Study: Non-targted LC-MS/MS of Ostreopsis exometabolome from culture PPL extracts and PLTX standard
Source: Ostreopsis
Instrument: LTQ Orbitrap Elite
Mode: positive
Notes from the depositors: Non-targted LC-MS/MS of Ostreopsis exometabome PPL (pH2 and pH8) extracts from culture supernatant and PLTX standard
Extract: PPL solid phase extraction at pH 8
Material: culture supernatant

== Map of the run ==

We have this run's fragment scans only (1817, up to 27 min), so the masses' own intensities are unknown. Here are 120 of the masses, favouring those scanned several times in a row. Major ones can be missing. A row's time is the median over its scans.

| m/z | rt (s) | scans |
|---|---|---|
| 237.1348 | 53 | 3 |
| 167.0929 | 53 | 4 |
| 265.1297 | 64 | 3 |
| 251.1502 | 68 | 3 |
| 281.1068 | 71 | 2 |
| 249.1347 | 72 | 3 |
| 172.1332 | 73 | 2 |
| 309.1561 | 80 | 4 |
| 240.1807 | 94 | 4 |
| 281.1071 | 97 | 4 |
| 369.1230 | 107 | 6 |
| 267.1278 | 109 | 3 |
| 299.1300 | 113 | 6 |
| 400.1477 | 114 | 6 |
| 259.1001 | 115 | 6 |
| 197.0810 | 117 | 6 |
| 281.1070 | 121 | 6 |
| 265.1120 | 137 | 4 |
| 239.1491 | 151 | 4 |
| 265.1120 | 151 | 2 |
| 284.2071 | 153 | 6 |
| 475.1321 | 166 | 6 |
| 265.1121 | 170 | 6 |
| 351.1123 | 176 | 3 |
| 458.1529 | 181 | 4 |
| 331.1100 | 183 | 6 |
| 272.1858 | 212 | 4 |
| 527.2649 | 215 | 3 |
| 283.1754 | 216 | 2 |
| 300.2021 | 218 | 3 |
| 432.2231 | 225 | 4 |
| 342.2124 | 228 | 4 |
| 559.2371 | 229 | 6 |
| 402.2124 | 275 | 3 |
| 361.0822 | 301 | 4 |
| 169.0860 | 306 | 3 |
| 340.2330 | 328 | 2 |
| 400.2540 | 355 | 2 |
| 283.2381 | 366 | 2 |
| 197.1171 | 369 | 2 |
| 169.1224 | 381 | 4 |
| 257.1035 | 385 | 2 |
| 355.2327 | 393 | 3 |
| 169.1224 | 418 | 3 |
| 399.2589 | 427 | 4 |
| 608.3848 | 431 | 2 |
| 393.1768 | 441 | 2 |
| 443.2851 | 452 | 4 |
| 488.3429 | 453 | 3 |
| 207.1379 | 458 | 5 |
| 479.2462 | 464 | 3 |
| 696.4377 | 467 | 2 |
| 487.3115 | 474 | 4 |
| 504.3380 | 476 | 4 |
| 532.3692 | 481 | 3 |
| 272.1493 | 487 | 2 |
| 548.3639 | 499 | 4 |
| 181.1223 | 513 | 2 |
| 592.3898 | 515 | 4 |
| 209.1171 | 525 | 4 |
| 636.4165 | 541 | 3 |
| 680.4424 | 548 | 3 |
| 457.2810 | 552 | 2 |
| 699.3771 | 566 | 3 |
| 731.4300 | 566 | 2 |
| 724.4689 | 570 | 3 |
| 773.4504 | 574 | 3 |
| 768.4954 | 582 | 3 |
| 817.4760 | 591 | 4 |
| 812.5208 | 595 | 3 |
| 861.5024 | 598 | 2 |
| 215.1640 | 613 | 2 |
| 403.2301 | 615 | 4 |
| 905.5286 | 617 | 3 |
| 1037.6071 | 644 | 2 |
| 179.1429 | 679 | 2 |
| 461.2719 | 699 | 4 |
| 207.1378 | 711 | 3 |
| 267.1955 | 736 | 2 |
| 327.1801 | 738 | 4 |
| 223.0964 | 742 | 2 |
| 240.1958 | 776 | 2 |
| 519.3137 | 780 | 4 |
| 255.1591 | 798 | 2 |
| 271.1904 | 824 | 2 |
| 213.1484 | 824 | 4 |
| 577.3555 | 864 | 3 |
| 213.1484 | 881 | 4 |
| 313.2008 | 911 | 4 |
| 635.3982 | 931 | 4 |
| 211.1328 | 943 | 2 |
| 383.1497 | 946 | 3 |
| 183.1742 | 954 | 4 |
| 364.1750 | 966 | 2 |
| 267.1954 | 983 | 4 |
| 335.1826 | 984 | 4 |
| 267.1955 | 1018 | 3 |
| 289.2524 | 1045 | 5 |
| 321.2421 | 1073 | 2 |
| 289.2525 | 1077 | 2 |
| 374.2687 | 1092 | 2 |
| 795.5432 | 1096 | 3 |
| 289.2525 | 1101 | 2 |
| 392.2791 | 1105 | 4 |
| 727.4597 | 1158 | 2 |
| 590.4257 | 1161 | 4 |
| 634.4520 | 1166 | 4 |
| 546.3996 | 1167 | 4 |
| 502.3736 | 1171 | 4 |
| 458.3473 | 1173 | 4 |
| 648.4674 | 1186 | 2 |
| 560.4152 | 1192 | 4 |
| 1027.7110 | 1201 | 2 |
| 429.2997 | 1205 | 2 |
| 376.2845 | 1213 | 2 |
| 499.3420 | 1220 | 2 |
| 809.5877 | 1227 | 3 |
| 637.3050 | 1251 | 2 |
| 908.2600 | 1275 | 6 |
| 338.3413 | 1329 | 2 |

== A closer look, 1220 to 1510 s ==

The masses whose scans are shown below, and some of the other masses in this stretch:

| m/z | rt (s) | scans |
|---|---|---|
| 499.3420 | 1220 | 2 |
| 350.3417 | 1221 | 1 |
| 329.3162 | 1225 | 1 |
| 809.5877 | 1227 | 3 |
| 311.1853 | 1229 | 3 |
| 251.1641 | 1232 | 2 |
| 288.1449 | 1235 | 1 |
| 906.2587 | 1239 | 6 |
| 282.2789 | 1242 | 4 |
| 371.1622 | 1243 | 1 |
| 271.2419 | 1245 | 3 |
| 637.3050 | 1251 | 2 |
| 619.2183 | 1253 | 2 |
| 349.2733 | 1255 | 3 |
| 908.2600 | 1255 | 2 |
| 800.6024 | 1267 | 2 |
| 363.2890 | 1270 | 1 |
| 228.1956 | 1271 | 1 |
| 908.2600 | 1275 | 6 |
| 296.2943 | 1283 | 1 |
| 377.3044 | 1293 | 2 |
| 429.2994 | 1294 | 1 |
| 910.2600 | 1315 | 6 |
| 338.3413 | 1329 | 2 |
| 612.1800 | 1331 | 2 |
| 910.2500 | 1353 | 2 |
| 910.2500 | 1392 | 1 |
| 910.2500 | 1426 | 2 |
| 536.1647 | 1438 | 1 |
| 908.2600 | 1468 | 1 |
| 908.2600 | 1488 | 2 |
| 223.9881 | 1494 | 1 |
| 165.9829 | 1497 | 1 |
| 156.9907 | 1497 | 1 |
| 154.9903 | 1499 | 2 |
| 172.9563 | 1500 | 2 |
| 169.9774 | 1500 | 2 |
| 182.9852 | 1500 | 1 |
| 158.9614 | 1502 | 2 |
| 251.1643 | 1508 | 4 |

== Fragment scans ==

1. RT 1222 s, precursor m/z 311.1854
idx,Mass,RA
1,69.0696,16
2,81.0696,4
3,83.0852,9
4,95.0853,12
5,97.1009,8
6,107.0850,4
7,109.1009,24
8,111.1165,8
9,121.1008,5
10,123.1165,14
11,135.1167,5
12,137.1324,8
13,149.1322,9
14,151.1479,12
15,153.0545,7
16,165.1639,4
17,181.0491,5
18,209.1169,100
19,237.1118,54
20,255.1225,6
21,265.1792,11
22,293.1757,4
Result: Ion formula probably C17H27O5+.
Peak formulas, by exact mass:
  265.1792 C16H25O3+ loss of CH2O2
  255.1225 C13H19O5+ loss of C4H8
  237.1118 C13H17O4+ loss of C4H10O
  209.1169 C12H17O3+ loss of C5H10O2
  181.0491 C9H9O4+ loss of C8H18O
  165.1639 C12H21+ loss of C5H6O5
  153.0545 C8H9O3+ loss of C9H18O2
  151.1479 C11H19+ loss of C6H8O5
  149.1322 C11H17+ loss of C6H10O5
  137.1324 C10H17+ loss of C7H10O5
  135.1167 C10H15+ loss of C7H12O5
  123.1165 C9H15+ loss of C8H12O5
  121.1008 C9H13+ loss of C8H14O5
  111.1165 C8H15+
  109.1009 C8H13+
  97.1009 C7H13+
  95.0853 C7H11+
  83.0852 C6H11+
  69.0696 C5H9+

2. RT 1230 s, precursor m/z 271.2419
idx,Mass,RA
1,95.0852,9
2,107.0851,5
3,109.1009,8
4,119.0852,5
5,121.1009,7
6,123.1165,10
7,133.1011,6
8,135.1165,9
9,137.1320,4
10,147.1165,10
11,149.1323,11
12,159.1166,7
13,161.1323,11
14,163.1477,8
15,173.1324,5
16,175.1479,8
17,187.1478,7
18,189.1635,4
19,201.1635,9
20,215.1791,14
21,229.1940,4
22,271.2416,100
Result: Composition C20H31+; not identified further.
Peak formulas, by exact mass:
  271.2416 C20H31+ (precursor)
  229.1940 C17H25+ loss of C3H6
  215.1791 C16H23+ loss of C4H8
  201.1635 C15H21+ loss of C5H10
  189.1635 C14H21+ loss of C6H10
  187.1478 C14H19+ loss of C6H12
  175.1479 C13H19+ loss of C7H12
  173.1324 C13H17+ loss of C7H14
  163.1477 C12H19+ loss of C8H12
  161.1323 C12H17+ loss of C8H14
  159.1166 C12H15+ loss of C8H16
  149.1323 C11H17+ loss of C9H14
  147.1165 C11H15+ loss of C9H16
  137.1320 C10H17+ loss of C10H14
  135.1165 C10H15+ loss of C10H16
  133.1011 C10H13+ loss of C10H18
  123.1165 C9H15+ loss of C11H16
  121.1009 C9H13+ loss of C11H18
  119.0852 C9H11+ loss of C11H20
  109.1009 C8H13+ loss of C12H18
  107.0851 C8H11+ loss of C12H20
  95.0852 C7H11+ loss of C13H20

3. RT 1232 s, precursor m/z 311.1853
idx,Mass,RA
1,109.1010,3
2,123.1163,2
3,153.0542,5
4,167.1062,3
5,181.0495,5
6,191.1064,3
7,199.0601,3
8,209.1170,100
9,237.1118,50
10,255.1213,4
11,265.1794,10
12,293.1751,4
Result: Ion formula probably C17H27O5+.
Peak formulas, by exact mass:
  265.1794 C16H25O3+ loss of CH2O2
  237.1118 C13H17O4+ loss of C4H10O
  209.1170 C12H17O3+ loss of C5H10O2
  181.0495 C9H9O4+ loss of C8H18O
  153.0542 C8H9O3+ loss of C9H18O2

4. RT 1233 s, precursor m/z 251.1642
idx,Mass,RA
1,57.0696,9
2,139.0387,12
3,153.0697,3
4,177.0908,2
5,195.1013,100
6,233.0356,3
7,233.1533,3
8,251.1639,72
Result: Composition C15H23O3+; not identified further.
Peak formulas, by exact mass:
  251.1639 C15H23O3+ (precursor)
  195.1013 C11H15O3+ loss of C4H8
  139.0387 C7H7O3+ loss of C8H16
  57.0696 C4H9+ loss of C11H14O3

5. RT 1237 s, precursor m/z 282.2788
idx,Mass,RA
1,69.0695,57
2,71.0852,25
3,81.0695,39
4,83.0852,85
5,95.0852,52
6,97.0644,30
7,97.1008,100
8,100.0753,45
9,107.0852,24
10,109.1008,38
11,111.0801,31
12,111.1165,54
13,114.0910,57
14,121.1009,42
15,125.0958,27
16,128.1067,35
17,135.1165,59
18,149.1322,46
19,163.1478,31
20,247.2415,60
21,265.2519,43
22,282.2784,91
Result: Tentatively the lipid FA 18:1 amide (C18H35NO, [M+H]+).
Peak formulas, by exact mass:
  282.2784 C18H36NO+ (precursor)
  265.2519 C18H33O+ loss of NH3
  247.2415 C18H31+ loss of H2O + NH3
  149.1322 C11H17+
  135.1165 C10H15+
  128.1067 C7H14NO+ loss of C11H22
  125.0958 C8H13O+ loss of C10H23N
  121.1009 C9H13+
  114.0910 C6H12NO+ loss of C12H24
  111.1165 C8H15+ loss of C10H21NO
  111.0801 C7H11O+ loss of C11H25N
  109.1008 C8H13+ loss of C10H23NO
  107.0852 C8H11+
  100.0753 C5H10NO+ loss of C13H26
  97.1008 C7H13+ loss of C11H23NO
  97.0644 C6H9O+ loss of C12H27N
  95.0852 C7H11+ loss of C11H25NO
  83.0852 C6H11+ loss of C12H25NO
  81.0695 C6H9+
  71.0852 C5H11+
  69.0695 C5H9+

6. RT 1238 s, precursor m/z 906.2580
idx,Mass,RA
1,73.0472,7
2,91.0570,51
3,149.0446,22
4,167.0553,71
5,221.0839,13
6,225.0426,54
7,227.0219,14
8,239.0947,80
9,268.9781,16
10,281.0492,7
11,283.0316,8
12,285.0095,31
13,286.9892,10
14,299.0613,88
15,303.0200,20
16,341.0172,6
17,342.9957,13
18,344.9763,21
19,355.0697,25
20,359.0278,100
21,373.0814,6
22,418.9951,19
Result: Likely siloxane background ion.

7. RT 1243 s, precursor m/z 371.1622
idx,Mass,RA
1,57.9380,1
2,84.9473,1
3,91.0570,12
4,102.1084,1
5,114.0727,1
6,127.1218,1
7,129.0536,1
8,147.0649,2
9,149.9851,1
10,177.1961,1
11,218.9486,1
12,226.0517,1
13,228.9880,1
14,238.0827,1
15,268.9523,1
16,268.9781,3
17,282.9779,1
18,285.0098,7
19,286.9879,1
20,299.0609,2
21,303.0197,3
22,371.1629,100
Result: Likely siloxane background ion.

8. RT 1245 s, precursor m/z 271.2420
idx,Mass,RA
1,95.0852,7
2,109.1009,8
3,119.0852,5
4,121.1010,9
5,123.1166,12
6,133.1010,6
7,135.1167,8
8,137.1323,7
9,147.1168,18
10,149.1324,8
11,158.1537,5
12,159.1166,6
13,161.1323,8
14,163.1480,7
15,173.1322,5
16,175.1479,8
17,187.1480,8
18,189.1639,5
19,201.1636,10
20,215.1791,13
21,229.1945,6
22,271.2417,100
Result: Composition C20H31+; not identified further.
Peak formulas, by exact mass:
  271.2417 C20H31+ (precursor)
  229.1945 C17H25+ loss of C3H6
  215.1791 C16H23+ loss of C4H8
  201.1636 C15H21+ loss of C5H10
  189.1639 C14H21+ loss of C6H10
  187.1480 C14H19+ loss of C6H12
  175.1479 C13H19+ loss of C7H12
  173.1322 C13H17+ loss of C7H14
  163.1480 C12H19+ loss of C8H12
  161.1323 C12H17+ loss of C8H14
  159.1166 C12H15+ loss of C8H16
  149.1324 C11H17+ loss of C9H14
  147.1168 C11H15+ loss of C9H16
  137.1323 C10H17+ loss of C10H14
  135.1167 C10H15+ loss of C10H16
  133.1010 C10H13+ loss of C10H18
  123.1166 C9H15+ loss of C11H16
  121.1010 C9H13+ loss of C11H18
  119.0852 C9H11+ loss of C11H20
  109.1009 C8H13+ loss of C12H18
  95.0852 C7H11+ loss of C13H20

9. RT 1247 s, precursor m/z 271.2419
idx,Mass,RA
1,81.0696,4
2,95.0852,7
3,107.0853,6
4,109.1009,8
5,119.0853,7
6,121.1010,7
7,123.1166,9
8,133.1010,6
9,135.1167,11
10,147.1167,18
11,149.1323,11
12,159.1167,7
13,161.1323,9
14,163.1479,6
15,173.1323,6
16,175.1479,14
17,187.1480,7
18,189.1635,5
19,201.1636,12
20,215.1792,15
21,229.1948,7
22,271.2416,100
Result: Composition C20H31+; not identified further.
Peak formulas, by exact mass:
  271.2416 C20H31+ (precursor)
  229.1948 C17H25+ loss of C3H6
  215.1792 C16H23+ loss of C4H8
  201.1636 C15H21+ loss of C5H10
  189.1635 C14H21+ loss of C6H10
  187.1480 C14H19+ loss of C6H12
  175.1479 C13H19+ loss of C7H12
  173.1323 C13H17+ loss of C7H14
  163.1479 C12H19+ loss of C8H12
  161.1323 C12H17+ loss of C8H14
  159.1167 C12H15+ loss of C8H16
  149.1323 C11H17+ loss of C9H14
  147.1167 C11H15+ loss of C9H16
  135.1167 C10H15+ loss of C10H16
  133.1010 C10H13+ loss of C10H18
  123.1166 C9H15+ loss of C11H16
  121.1010 C9H13+ loss of C11H18
  119.0853 C9H11+ loss of C11H20
  109.1009 C8H13+ loss of C12H18
  107.0853 C8H11+ loss of C12H20
  95.0852 C7H11+ loss of C13H20
  81.0696 C6H9+ loss of C14H22

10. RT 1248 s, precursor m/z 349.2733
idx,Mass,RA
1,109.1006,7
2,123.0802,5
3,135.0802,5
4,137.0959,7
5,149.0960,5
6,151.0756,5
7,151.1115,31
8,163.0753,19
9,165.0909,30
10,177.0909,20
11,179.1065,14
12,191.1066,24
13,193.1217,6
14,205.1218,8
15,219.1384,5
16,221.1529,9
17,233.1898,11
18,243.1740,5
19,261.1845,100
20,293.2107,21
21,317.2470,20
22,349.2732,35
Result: Composition C22H37O3+; not identified further.
Peak formulas, by exact mass:
  349.2732 C22H37O3+ (precursor)
  317.2470 C21H33O2+ loss of CH4O
  293.2107 C18H29O3+ loss of C4H8
  261.1845 C17H25O2+ loss of C5H12O
  233.1898 C16H25O+ loss of C6H12O2
  221.1529 C14H21O2+ loss of C8H16O
  219.1384 C14H19O2+ loss of C8H18O
  205.1218 C13H17O2+ loss of C9H20O
  193.1217 C12H17O2+ loss of C10H20O
  191.1066 C12H15O2+ loss of C10H22O
  179.1065 C11H15O2+ loss of C11H22O
  177.0909 C11H13O2+ loss of C11H24O
  165.0909 C10H13O2+ loss of C12H24O
  163.0753 C10H11O2+ loss of C12H26O
  151.1115 C10H15O+ loss of C12H22O2
  151.0756 C9H11O2+ loss of C13H26O
  149.0960 C10H13O+
  137.0959 C9H13O+
  135.0802 C9H11O+
  123.0802 C8H11O+
  109.1006 C8H13+

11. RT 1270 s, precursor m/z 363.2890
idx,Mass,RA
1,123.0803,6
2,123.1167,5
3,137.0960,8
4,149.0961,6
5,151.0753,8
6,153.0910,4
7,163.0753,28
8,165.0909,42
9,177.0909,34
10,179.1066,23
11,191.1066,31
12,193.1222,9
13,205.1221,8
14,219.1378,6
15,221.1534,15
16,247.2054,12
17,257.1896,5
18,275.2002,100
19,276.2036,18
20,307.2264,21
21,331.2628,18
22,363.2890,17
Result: Ion formula probably C23H39O3+.
Peak formulas, by exact mass:
  363.2890 C23H39O3+ (precursor)
  331.2628 C22H35O2+ loss of CH4O
  307.2264 C19H31O3+ loss of C4H8
  275.2002 C18H27O2+ loss of C5H12O
  247.2054 C17H27O+ loss of C6H12O2
  221.1534 C14H21O2+ loss of C9H18O
  219.1378 C14H19O2+ loss of C9H20O
  205.1221 C13H17O2+ loss of C10H22O
  193.1222 C12H17O2+ loss of C11H22O
  191.1066 C12H15O2+ loss of C11H24O
  179.1066 C11H15O2+ loss of C12H24O
  177.0909 C11H13O2+ loss of C12H26O
  165.0909 C10H13O2+ loss of C13H26O
  163.0753 C10H11O2+
  153.0910 C9H13O2+
  151.0753 C9H11O2+
  149.0961 C10H13O+
  137.0960 C9H13O+
  123.1167 C9H15+
  123.0803 C8H11O+

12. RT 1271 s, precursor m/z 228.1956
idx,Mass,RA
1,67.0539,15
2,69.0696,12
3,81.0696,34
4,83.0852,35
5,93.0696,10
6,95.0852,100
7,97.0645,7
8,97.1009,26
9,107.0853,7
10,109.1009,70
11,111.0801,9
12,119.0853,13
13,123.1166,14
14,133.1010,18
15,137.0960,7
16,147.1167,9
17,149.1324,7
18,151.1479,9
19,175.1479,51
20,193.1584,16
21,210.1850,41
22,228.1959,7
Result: Composition C13H26NO2+; not identified further.
Peak formulas, by exact mass:
  228.1959 C13H26NO2+ (precursor)
  210.1850 C13H24NO+ loss of H2O
  193.1584 C13H21O+ loss of H2O + NH3
  175.1479 C13H19+ loss of 2 H2O + NH3
  151.1479 C11H19+ loss of C2H7NO2
  149.1324 C11H17+
  147.1167 C11H15+
  133.1010 C10H13+
  123.1166 C9H15+ loss of C4H11NO2
  119.0853 C9H11+
  111.0801 C7H11O+ loss of C6H15NO
  109.1009 C8H13+ loss of C5H13NO2
  107.0853 C8H11+
  97.1009 C7H13+ loss of C6H13NO2
  97.0645 C6H9O+ loss of C7H17NO
  95.0852 C7H11+ loss of C6H15NO2
  93.0696 C7H9+
  83.0852 C6H11+ loss of C7H15NO2
  81.0696 C6H9+ loss of C7H17NO2
  69.0696 C5H9+ loss of C8H17NO2
  67.0539 C5H7+ loss of C8H19NO2

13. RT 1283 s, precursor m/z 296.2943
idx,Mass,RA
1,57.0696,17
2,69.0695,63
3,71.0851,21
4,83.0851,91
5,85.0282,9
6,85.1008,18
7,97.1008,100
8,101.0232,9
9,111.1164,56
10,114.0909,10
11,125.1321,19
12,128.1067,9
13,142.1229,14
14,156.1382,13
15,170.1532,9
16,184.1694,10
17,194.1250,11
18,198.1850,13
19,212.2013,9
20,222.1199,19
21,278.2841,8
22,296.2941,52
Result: Ion C19H38NO+, likely [M+H]+ of C19H37NO; structure open.
Peak formulas, by exact mass:
  296.2941 C19H38NO+ (precursor)
  278.2841 C19H36N+ loss of H2O
  212.2013 C13H26NO+ loss of C6H12
  198.1850 C12H24NO+ loss of C7H14
  184.1694 C11H22NO+ loss of C8H16
  170.1532 C10H20NO+ loss of C9H18
  156.1382 C9H18NO+ loss of C10H20
  142.1229 C8H16NO+ loss of C11H22
  128.1067 C7H14NO+ loss of C12H24
  125.1321 C9H17+ loss of C10H21NO
  114.0909 C6H12NO+ loss of C13H26
  111.1164 C8H15+ loss of C11H23NO
  97.1008 C7H13+ loss of C12H25NO
  85.1008 C6H13+
  83.0851 C6H11+
  71.0851 C5H11+
  69.0695 C5H9+
  57.0696 C4H9+

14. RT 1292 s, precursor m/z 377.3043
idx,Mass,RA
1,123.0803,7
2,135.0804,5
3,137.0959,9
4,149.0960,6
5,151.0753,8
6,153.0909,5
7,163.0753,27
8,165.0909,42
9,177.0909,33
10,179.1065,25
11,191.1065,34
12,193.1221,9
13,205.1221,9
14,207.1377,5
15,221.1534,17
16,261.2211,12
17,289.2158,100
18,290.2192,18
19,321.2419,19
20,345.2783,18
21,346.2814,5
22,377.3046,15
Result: Ion C24H41O3+, likely [M+H]+ of C24H40O3; structure open.
Peak formulas, by exact mass:
  377.3046 C24H41O3+ (precursor)
  345.2783 C23H37O2+ loss of CH4O
  321.2419 C20H33O3+ loss of C4H8
  289.2158 C19H29O2+ loss of C5H12O
  261.2211 C18H29O+ loss of C6H12O2
  221.1534 C14H21O2+ loss of C10H20O
  207.1377 C13H19O2+ loss of C11H22O
  205.1221 C13H17O2+ loss of C11H24O
  193.1221 C12H17O2+ loss of C12H24O
  191.1065 C12H15O2+ loss of C12H26O
  179.1065 C11H15O2+ loss of C13H26O
  177.0909 C11H13O2+
  165.0909 C10H13O2+
  163.0753 C10H11O2+
  153.0909 C9H13O2+
  151.0753 C9H11O2+
  149.0960 C10H13O+
  137.0959 C9H13O+
  135.0804 C9H11O+
  123.0803 C8H11O+

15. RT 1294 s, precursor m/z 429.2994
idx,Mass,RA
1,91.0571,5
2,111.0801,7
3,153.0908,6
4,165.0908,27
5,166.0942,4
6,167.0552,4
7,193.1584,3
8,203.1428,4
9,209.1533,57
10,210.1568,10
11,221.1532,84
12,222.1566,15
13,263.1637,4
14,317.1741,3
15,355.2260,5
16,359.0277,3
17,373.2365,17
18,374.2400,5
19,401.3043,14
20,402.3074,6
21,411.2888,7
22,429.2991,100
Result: Ion C27H41O4+, likely [M+H]+ of C27H40O4; structure open.
Peak formulas, by exact mass:
  429.2991 C27H41O4+ (precursor)
  411.2888 C27H39O3+ loss of H2O
  401.3043 C26H41O3+ loss of CO
  373.2365 C23H33O4+ loss of C4H8
  355.2260 C23H31O3+ loss of C4H10O
  263.1637 C16H23O3+ loss of C11H18O
  221.1532 C14H21O2+
  209.1533 C13H21O2+
  203.1428 C14H19O+
  165.0908 C10H13O2+
  153.0908 C9H13O2+
  111.0801 C7H11O+

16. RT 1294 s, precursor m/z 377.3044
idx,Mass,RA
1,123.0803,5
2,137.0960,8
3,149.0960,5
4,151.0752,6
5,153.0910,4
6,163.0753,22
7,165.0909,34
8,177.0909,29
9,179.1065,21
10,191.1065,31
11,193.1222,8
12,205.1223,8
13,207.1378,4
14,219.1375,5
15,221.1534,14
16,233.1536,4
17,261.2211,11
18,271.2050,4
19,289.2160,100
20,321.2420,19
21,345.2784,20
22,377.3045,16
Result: Composition C24H41O3+; not identified further. Class: Organooxygen compounds.
Peak formulas, by exact mass:
  377.3045 C24H41O3+ (precursor)
  345.2784 C23H37O2+ loss of CH4O
  321.2420 C20H33O3+ loss of C4H8
  289.2160 C19H29O2+ loss of C5H12O
  261.2211 C18H29O+ loss of C6H12O2
  233.1536 C15H21O2+ loss of C9H20O
  221.1534 C14H21O2+ loss of C10H20O
  219.1375 C14H19O2+ loss of C10H22O
  207.1378 C13H19O2+ loss of C11H22O
  205.1223 C13H17O2+ loss of C11H24O
  193.1222 C12H17O2+ loss of C12H24O
  191.1065 C12H15O2+ loss of C12H26O
  179.1065 C11H15O2+ loss of C13H26O
  177.0909 C11H13O2+
  165.0909 C10H13O2+
  163.0753 C10H11O2+
  153.0910 C9H13O2+
  151.0752 C9H11O2+
  149.0960 C10H13O+
  137.0960 C9H13O+
  123.0803 C8H11O+

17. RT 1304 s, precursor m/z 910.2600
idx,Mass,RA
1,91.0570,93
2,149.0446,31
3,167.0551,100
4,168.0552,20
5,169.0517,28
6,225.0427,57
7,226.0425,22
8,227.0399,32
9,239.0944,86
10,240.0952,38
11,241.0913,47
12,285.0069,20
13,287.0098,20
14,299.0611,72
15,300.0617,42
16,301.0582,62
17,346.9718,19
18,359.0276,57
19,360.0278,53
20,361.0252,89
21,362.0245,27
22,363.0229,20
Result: Low-mass fragments fit 168.0552 C10H6N3+, 149.0446 C5H9O5+. No formula scored well. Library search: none.

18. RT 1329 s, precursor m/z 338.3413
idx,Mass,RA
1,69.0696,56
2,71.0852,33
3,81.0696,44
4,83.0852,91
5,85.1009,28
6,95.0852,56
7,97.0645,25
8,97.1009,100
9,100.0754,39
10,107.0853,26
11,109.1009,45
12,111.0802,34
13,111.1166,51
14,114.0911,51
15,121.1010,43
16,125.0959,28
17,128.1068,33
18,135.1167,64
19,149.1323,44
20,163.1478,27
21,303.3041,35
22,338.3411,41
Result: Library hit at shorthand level: FA 22:1 amide | C22H43NO | [M+H]+.
Peak formulas, by exact mass:
  338.3411 C22H44NO+ (precursor)
  303.3041 C22H39+ loss of H2O + NH3
  163.1478 C12H19+
  149.1323 C11H17+
  135.1167 C10H15+
  128.1068 C7H14NO+
  125.0959 C8H13O+
  121.1010 C9H13+
  114.0911 C6H12NO+
  111.1166 C8H15+
  111.0802 C7H11O+
  109.1009 C8H13+
  107.0853 C8H11+
  100.0754 C5H10NO+
  97.1009 C7H13+
  97.0645 C6H9O+
  95.0852 C7H11+
  85.1009 C6H13+
  83.0852 C6H11+
  81.0696 C6H9+
  71.0852 C5H11+
  69.0696 C5H9+

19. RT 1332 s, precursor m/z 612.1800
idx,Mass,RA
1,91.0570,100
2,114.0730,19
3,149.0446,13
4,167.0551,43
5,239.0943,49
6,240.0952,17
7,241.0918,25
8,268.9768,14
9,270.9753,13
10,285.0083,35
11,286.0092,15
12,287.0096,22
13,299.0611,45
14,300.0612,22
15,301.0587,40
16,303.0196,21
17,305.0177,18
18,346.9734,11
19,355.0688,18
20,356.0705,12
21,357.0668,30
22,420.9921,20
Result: Low-mass fragments fit 149.0446 C5H9O5+. No formula scored well. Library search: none.

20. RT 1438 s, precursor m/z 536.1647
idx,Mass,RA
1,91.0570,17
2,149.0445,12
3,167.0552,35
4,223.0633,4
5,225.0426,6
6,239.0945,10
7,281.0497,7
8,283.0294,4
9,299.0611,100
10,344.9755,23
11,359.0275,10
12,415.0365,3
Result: Likely siloxane background ion.

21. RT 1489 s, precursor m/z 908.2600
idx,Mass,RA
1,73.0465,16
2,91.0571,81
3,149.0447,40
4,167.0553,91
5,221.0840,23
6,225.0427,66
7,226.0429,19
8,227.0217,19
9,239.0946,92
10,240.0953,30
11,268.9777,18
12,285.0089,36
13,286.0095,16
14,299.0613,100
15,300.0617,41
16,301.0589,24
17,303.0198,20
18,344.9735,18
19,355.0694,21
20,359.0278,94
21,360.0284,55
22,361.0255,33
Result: Likely siloxane background ion.

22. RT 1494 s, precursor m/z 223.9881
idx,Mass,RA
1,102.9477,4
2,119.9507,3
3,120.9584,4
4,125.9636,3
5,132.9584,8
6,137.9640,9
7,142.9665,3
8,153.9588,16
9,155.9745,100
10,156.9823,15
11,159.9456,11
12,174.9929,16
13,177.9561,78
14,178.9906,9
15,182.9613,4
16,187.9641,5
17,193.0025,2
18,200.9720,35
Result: Likely inorganic or metal-containing ion.

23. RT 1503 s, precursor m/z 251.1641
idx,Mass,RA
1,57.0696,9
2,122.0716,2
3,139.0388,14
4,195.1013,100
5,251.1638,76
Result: Composition C15H23O3+; not identified further.
Peak formulas, by exact mass:
  251.1638 C15H23O3+ (precursor)
  195.1013 C11H15O3+ loss of C4H8
  139.0388 C7H7O3+ loss of C8H16
  57.0696 C4H9+ loss of C11H14O3

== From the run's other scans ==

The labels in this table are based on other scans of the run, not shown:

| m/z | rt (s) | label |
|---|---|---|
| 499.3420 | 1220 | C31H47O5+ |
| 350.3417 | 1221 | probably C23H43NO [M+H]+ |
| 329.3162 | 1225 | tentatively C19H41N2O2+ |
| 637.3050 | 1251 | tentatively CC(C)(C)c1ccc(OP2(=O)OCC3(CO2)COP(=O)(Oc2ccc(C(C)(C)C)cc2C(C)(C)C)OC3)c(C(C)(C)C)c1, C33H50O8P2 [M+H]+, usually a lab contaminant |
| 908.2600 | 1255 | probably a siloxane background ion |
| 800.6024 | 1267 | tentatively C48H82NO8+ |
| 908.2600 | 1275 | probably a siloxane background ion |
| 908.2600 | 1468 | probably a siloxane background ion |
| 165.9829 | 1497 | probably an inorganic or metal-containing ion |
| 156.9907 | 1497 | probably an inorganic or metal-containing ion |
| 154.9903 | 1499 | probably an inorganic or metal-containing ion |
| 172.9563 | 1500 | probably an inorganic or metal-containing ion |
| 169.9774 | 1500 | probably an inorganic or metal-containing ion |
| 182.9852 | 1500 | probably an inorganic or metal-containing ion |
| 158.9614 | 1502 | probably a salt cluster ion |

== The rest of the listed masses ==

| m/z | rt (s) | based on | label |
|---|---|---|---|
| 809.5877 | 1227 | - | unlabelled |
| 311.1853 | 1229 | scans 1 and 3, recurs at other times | tentatively C17H27O5+ (perhaps background, or a peak's tail) |
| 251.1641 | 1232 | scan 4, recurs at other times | C15H23O3+ (perhaps background, or a peak's tail) |
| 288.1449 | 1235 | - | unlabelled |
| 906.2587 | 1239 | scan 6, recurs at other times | probably a siloxane background ion (perhaps background, or a peak's tail) |
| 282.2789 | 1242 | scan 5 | tentatively FA 18:1 amide, C18H35NO [M+H]+, usually a lab contaminant |
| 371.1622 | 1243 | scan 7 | probably a siloxane background ion |
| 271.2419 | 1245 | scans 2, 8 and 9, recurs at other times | C20H31+ (perhaps background, or a peak's tail) |
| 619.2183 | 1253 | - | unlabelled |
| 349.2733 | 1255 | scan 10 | C22H37O3+ |
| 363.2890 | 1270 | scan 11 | tentatively C23H39O3+ |
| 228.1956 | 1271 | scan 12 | C13H26NO2+ |
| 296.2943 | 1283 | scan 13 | probably C19H37NO [M+H]+ |
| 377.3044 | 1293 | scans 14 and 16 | probably C24H40O3 [M+H]+ |
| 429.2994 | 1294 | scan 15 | probably C27H40O4 [M+H]+ |
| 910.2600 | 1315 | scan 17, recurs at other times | unlabelled (perhaps background, or a peak's tail) |
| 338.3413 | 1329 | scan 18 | putatively FA 22:1 amide, C22H43NO [M+H]+, usually a lab contaminant |
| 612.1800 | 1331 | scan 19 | unlabelled |
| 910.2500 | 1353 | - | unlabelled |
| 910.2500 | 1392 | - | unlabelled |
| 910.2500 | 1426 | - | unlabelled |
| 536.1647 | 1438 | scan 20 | probably a siloxane background ion |
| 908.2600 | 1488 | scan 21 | probably a siloxane background ion |
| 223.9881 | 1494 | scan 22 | probably an inorganic or metal-containing ion |
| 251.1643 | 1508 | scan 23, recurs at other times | C15H23O3+ (perhaps background, or a peak's tail) |